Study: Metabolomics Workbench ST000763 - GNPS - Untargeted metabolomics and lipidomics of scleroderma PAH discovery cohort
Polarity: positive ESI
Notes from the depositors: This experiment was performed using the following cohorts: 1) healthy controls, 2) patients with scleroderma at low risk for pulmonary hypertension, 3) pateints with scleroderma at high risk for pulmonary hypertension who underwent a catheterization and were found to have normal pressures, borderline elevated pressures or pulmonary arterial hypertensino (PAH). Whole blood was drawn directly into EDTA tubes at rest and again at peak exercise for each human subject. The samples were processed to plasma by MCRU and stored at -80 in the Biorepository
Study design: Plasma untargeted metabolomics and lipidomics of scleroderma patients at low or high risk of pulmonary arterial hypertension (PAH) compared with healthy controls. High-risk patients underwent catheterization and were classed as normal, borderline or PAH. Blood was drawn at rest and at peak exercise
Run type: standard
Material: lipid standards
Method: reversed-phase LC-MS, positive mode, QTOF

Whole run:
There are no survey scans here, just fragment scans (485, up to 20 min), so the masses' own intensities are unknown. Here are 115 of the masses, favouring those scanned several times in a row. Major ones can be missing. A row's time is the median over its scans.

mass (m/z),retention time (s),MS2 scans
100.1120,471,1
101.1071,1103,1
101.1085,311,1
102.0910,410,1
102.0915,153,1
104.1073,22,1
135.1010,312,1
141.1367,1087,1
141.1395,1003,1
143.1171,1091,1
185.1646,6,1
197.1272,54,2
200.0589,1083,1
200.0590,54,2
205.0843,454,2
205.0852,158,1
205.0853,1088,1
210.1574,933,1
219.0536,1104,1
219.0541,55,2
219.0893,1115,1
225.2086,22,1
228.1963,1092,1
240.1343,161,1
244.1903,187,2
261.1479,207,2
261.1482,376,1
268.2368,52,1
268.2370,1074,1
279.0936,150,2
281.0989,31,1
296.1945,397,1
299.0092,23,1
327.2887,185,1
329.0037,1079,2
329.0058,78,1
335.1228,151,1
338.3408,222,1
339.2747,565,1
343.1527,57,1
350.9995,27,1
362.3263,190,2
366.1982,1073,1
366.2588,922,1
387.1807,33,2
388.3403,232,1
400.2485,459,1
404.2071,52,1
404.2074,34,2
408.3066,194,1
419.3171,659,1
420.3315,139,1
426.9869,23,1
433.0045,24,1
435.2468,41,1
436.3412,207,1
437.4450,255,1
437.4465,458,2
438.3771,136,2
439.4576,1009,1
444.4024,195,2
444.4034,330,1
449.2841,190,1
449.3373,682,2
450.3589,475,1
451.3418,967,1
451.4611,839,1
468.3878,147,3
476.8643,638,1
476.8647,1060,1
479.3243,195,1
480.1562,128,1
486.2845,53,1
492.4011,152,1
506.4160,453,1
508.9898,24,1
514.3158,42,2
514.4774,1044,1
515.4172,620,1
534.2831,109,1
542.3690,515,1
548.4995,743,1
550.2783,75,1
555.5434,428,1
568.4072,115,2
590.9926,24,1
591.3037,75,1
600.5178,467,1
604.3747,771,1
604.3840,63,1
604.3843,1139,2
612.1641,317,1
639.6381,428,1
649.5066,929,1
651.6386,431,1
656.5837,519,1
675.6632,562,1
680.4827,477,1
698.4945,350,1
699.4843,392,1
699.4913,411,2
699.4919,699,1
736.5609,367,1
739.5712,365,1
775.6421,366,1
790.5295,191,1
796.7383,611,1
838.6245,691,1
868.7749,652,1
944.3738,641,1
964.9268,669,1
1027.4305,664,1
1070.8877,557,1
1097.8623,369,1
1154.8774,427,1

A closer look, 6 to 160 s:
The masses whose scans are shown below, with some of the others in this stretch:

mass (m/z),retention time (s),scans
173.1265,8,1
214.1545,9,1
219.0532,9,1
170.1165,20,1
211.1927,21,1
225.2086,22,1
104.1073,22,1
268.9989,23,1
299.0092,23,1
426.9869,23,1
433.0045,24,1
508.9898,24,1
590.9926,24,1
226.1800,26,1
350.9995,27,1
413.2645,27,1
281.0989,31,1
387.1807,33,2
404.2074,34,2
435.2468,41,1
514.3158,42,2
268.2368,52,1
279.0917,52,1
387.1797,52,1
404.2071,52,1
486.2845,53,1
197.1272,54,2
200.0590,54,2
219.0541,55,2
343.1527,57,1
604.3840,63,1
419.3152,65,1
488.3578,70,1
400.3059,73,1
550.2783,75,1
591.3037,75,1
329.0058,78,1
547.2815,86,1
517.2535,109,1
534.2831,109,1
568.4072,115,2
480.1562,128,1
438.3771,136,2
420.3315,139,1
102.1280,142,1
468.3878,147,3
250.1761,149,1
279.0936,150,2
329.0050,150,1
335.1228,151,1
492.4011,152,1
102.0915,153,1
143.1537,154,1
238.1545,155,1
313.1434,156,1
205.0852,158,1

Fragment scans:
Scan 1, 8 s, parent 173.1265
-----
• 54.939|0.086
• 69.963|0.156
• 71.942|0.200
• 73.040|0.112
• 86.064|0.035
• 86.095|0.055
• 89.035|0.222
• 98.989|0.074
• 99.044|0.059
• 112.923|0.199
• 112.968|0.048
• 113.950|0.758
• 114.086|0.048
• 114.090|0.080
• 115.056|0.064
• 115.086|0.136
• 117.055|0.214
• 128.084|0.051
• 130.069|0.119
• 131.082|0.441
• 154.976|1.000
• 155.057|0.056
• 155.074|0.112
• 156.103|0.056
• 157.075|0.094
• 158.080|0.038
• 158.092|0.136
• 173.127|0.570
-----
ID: No confident match or formula.

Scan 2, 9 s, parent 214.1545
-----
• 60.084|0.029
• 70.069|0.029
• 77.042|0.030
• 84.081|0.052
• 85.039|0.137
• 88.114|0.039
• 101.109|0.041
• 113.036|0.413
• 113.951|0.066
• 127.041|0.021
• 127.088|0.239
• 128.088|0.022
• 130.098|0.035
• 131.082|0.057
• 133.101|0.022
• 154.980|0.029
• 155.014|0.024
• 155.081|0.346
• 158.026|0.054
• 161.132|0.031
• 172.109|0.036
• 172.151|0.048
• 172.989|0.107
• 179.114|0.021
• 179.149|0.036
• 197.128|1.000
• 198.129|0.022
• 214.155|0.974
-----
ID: C10H20N3O2+; most likely C10H19N3O2 as [M+H]+. No structure assigned. This scan alone may not settle the call.
Peaks:
- 84.081 C5H10N+
- 85.039 C3H5N2O+
- 113.036 C4H5N2O2+
- 131.082 C5H11N2O2+ loss of C5H9N
- 155.081 C7H11N2O2+ loss of C3H9N
- 197.128 C10H17N2O2+ loss of NH3
- 214.155 C10H20N3O2+ (precursor)

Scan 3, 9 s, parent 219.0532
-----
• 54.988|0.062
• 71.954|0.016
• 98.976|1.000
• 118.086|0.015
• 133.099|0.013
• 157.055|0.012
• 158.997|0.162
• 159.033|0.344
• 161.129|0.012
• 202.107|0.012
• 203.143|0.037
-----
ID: Reads as metal adduct ion.

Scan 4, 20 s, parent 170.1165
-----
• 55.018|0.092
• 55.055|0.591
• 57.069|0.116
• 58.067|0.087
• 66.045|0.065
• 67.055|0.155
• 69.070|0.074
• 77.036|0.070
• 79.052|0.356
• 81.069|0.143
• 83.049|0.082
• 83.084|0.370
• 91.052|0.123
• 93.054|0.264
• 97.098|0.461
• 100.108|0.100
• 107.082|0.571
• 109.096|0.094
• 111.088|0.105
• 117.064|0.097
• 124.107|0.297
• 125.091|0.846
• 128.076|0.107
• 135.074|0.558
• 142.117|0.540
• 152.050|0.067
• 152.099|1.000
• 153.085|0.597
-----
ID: Losses from the precursor: C3H9NO2 to 79.052. By mass alone: 81.069 C6H9+, 69.070 C5H9+, 67.055 C5H7+, 57.069 C4H9+, 55.055 C4H7+, 55.018 C3H3O+.

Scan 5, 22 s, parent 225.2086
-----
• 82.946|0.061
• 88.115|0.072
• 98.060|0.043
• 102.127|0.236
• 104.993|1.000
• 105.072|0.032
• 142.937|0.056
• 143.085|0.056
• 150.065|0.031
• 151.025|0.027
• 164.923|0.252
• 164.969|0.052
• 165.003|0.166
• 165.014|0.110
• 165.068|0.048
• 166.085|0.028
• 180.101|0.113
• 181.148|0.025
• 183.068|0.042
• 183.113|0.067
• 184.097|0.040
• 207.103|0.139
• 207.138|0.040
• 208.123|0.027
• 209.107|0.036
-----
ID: By mass alone: 102.127 C6H16N+.

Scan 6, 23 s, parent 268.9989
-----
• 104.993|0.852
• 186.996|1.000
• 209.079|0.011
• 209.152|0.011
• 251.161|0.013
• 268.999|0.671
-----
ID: Probably not a sample metabolite as such: salt cluster ion, C6H9O6Na4+. This scan alone may not settle the call.

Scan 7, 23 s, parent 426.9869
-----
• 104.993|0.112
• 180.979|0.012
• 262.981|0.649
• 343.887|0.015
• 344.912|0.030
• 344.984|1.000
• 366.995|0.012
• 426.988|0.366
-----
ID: Reads as inorganic or metal-containing ion.

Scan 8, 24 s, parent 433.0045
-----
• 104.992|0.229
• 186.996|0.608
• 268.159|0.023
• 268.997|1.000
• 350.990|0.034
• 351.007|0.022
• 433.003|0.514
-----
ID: Probably not a sample metabolite as such: salt cluster ion, C10H15O10Na6+.

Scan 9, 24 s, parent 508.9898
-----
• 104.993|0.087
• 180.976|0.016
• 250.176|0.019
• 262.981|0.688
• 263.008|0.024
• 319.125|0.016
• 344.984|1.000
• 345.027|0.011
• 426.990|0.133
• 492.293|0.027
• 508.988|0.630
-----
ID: Reads as inorganic or metal-containing ion.

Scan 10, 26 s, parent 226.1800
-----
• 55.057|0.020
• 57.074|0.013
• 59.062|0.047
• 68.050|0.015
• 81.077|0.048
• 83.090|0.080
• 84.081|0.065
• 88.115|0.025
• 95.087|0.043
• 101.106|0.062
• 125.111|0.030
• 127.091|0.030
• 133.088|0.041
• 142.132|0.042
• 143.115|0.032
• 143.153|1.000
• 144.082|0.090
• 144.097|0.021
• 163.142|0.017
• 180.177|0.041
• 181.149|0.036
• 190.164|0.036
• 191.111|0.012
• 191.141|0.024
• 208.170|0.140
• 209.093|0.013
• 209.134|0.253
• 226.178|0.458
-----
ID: C13H24NO2+; most likely C13H23NO2 as [M+H]+. No structure assigned.

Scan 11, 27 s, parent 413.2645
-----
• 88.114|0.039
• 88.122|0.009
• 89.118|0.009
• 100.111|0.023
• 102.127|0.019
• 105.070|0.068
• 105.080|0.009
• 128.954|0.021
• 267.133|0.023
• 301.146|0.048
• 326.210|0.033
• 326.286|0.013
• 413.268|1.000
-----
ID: By mass alone: 105.070 C8H9+, 102.127 C6H16N+, 100.111 C6H14N+.

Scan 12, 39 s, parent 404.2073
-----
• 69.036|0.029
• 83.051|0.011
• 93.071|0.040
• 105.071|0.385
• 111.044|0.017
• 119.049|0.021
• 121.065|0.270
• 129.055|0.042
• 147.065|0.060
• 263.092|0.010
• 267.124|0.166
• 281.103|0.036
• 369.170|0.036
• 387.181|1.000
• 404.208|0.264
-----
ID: C22H30NO6+; most likely C22H26O6 as [M+NH4]+. No structure assigned.
Possible structures for C22H26O6 [M+NH4]+ (probability):
- 47% Cc1ccc(C2OC3COC(c4ccc(C)cc4)OC3C(C(O)CO)O2)cc1
- 6% Cc1cccc(C2OC3COC(c4cccc(C)c4)OC3C(C(O)CO)O2)c1
- 5% Cc1ccccc1C1OC2COC(c3ccccc3C)OC2C(C(O)CO)O1
- 4% Cc1ccc(C2OCC(C3OC(c4ccc(C)cc4)OC3C(O)CO)O2)cc1
- 38% something else
Peaks:
- 105.071 C8H9+
- 121.065 C8H9O+
- 129.055 C6H9O3+
- 147.065 C6H11O4+
- 267.124 C14H19O5+
- 387.181 C22H27O6+ loss of NH3
- 404.208 C22H30NO6+ (precursor)

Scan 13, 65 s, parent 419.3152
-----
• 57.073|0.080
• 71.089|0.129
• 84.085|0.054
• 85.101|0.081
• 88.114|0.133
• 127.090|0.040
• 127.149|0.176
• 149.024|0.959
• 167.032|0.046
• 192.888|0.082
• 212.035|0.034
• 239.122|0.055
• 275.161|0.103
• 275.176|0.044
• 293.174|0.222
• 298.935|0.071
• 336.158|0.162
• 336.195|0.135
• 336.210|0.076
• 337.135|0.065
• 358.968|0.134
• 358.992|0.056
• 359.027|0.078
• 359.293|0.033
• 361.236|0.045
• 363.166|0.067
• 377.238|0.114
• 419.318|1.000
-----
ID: Composition C26H43O4+; not identified further. Likely class: Benzene and substituted derivatives.
Possible structures for C26H42O4 [M+H]+ (probability):
- 22% Diisononyl phthalate, CC(C)CCCCCCOC(=O)c1ccccc1C(=O)OCCCCCCC(C)C
- 8% bis(4,5-dimethylheptyl) benzene-1,2-dicarboxylate, CCC(C)C(C)CCCOC(=O)c1ccccc1C(=O)OCCCC(C)C(C)CC
- 7% bis(3,4,4-trimethylhexyl) benzene-1,2-dicarboxylate, CCC(C)(C)C(C)CCOC(=O)c1ccccc1C(=O)OCCC(C)C(C)(C)CC
- 6% CCCCC(C)CCCOC(=O)c1ccccc1C(=O)OCCCCCCC(C)C
- 57% something else
Peaks:
- 85.101 C6H13+
- 149.024 C8H5O3+
- 293.174 C17H25O4+
- 361.236 C22H33O4+ loss of C4H10
- 419.318 C26H43O4+ (precursor)

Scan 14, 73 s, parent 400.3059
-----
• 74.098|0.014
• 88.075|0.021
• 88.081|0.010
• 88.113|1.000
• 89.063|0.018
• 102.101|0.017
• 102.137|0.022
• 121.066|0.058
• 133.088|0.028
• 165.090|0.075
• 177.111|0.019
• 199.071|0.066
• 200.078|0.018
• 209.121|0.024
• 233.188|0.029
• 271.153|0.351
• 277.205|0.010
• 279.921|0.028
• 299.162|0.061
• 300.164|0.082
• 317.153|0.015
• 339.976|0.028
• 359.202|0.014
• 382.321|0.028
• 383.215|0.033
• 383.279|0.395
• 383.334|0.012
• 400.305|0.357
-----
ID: Ion formula probably C22H42NO5+. This spectrum alone may not be enough to confirm it.
Peaks:
- 121.066 C8H9O+
- 271.153 C14H23O5+
- 383.279 C22H39O5+ loss of NH3
- 400.305 C22H42NO5+ (precursor)

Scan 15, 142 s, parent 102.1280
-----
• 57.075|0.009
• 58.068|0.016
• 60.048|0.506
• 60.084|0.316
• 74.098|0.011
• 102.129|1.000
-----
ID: Ion formula probably C6H16N+.

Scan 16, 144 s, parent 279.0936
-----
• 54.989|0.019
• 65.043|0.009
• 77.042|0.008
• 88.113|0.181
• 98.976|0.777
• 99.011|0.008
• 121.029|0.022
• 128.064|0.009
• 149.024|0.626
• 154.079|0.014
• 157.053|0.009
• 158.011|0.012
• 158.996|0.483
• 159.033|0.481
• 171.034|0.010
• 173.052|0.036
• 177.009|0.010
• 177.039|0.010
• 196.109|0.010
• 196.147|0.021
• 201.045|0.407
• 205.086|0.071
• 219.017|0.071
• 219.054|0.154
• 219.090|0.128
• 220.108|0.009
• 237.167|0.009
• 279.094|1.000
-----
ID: Composition C18H16OP+; not identified further. Much of the strong signal is not assigned to this ion.

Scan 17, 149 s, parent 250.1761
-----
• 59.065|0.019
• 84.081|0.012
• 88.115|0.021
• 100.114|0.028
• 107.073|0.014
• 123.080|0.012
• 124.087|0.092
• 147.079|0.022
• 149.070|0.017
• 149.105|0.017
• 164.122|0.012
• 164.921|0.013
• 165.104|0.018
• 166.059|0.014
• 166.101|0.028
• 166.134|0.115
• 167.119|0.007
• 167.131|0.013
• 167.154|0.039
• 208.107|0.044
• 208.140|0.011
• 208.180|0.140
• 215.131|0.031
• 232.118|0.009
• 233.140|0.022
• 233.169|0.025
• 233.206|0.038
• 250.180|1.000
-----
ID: By mass alone: 84.081 C5H10N+.

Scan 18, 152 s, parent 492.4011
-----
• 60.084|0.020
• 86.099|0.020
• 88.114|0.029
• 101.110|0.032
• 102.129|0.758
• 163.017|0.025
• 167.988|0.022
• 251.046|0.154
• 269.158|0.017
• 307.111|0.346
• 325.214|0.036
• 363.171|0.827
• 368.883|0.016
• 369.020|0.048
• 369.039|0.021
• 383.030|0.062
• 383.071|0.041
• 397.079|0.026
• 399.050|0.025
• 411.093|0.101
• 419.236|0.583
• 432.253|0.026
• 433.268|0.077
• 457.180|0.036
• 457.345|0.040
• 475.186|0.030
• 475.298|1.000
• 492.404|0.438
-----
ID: Composition C28H55NNaO4+; not identified further. This ion alone may not settle the call. Much of the strong signal is not assigned to this ion.

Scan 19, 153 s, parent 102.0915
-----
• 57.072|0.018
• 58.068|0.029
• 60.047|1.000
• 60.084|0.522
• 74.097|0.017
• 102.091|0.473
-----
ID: Ion formula probably C5H12NO+.

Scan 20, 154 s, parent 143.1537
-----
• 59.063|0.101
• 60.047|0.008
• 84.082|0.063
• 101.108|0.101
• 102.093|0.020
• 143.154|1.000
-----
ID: C8H19N2+; most likely C8H18N2 as [M+H]+. No structure assigned.

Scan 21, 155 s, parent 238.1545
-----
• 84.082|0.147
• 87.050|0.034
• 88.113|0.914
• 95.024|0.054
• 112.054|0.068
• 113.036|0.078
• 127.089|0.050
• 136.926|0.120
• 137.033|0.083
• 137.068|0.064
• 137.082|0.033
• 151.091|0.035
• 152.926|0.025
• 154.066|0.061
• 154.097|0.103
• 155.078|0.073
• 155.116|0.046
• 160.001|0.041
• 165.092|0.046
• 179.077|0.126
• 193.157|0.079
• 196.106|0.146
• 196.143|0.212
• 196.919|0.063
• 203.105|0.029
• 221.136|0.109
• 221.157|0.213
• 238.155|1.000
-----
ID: Ion formula probably C12H20N3O2+. This ion alone may not settle the call.

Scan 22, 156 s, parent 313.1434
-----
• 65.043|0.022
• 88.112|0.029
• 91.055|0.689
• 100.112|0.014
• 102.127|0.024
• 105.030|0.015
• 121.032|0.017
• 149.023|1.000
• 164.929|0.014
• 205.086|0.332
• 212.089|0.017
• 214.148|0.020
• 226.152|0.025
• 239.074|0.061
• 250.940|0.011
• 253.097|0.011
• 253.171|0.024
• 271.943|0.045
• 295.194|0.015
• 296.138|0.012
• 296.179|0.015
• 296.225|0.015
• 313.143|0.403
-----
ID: [M+H]+ of C19H20O4; probably Benzyl butyl phthalate, CCCCOC(=O)c1ccccc1C(=O)OCc1ccccc1 or a near isomer. Likely class: Benzene and substituted derivatives. This scan alone may not settle the call.
Peaks:
- 91.055 C7H7+
- 149.023 C8H5O3+
- 205.086 C12H13O3+
- 313.143 C19H21O4+ (precursor)

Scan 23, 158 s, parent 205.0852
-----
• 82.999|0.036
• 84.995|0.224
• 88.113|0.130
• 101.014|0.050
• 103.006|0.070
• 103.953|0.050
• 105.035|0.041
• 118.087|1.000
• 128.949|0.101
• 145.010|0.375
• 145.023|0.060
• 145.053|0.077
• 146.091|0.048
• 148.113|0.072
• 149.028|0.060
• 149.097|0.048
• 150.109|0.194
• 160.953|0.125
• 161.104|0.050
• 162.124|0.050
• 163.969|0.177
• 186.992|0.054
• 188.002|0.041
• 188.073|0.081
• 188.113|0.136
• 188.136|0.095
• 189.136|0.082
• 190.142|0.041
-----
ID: Ion formula probably C12H13O3+. This spectrum alone may not be enough to confirm it. Much of the strong signal is not assigned to this ion.

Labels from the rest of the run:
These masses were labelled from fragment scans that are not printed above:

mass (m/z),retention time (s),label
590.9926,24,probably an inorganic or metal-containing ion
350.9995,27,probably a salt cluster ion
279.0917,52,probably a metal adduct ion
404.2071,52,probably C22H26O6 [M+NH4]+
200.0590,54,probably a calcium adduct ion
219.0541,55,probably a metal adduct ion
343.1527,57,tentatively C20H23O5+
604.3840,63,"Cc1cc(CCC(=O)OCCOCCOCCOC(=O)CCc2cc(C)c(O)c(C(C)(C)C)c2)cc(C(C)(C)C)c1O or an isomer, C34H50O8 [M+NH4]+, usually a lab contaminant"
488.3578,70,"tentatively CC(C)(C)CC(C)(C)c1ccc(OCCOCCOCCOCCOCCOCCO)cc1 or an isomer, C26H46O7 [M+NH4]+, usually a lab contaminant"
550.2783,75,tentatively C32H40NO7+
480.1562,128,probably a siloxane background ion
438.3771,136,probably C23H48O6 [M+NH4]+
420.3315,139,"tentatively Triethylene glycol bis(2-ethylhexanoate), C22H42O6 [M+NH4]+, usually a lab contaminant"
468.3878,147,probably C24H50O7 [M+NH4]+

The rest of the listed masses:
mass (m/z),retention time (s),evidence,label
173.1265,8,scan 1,unlabelled
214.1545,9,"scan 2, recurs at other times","probably C10H19N3O2 [M+H]+ (perhaps background, or a peak's tail)"
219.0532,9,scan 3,probably a metal adduct ion
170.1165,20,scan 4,unlabelled
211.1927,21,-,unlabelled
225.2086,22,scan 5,unlabelled
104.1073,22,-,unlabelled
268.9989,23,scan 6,probably a salt cluster ion
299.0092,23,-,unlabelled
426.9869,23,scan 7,probably an inorganic or metal-containing ion
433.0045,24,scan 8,probably a salt cluster ion
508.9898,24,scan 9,probably an inorganic or metal-containing ion
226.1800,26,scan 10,probably C13H23NO2 [M+H]+
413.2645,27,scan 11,unlabelled
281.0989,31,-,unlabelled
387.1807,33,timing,probably [M+H]+ of the molecule that gives 404.2074 (C22H26O6)
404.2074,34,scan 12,probably C22H26O6 [M+NH4]+
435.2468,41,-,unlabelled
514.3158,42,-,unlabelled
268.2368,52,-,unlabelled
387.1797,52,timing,probably [M+H]+ of the molecule that gives 404.2071 (C22H26O6)
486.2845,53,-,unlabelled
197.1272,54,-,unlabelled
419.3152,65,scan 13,C26H43O4+
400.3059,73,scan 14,tentatively C22H42NO5+
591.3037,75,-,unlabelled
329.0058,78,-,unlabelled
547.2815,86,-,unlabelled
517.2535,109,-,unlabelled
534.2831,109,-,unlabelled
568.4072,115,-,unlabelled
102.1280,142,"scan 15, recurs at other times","tentatively C6H16N+ (perhaps background, or a peak's tail)"
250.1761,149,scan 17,unlabelled
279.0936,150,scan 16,probably C18H16OP+ (the spectrum may be mixed)
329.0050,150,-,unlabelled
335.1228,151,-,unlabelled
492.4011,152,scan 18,probably C28H55NNaO4+ (the spectrum may be mixed)
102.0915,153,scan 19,tentatively C5H12NO+
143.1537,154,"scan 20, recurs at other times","probably C8H18N2 [M+H]+ (perhaps background, or a peak's tail)"
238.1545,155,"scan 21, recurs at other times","tentatively C12H20N3O2+ (perhaps background, or a peak's tail)"
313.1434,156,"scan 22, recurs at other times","likely Benzyl butyl phthalate or an isomer, C19H20O4 [M+H]+, usually a lab contaminant (perhaps background, or a peak's tail)"
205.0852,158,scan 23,tentatively C12H13O3+ (the spectrum may be mixed)

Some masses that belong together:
- At 34 s, 2 masses probably come from one molecule, C22H26O6: 404.2074 [M+NH4]+ and 387.1807 [M+H]+.
- At 52 s, 2 masses probably come from one molecule, C22H26O6: 404.2071 [M+NH4]+ and 387.1797 [M+H]+.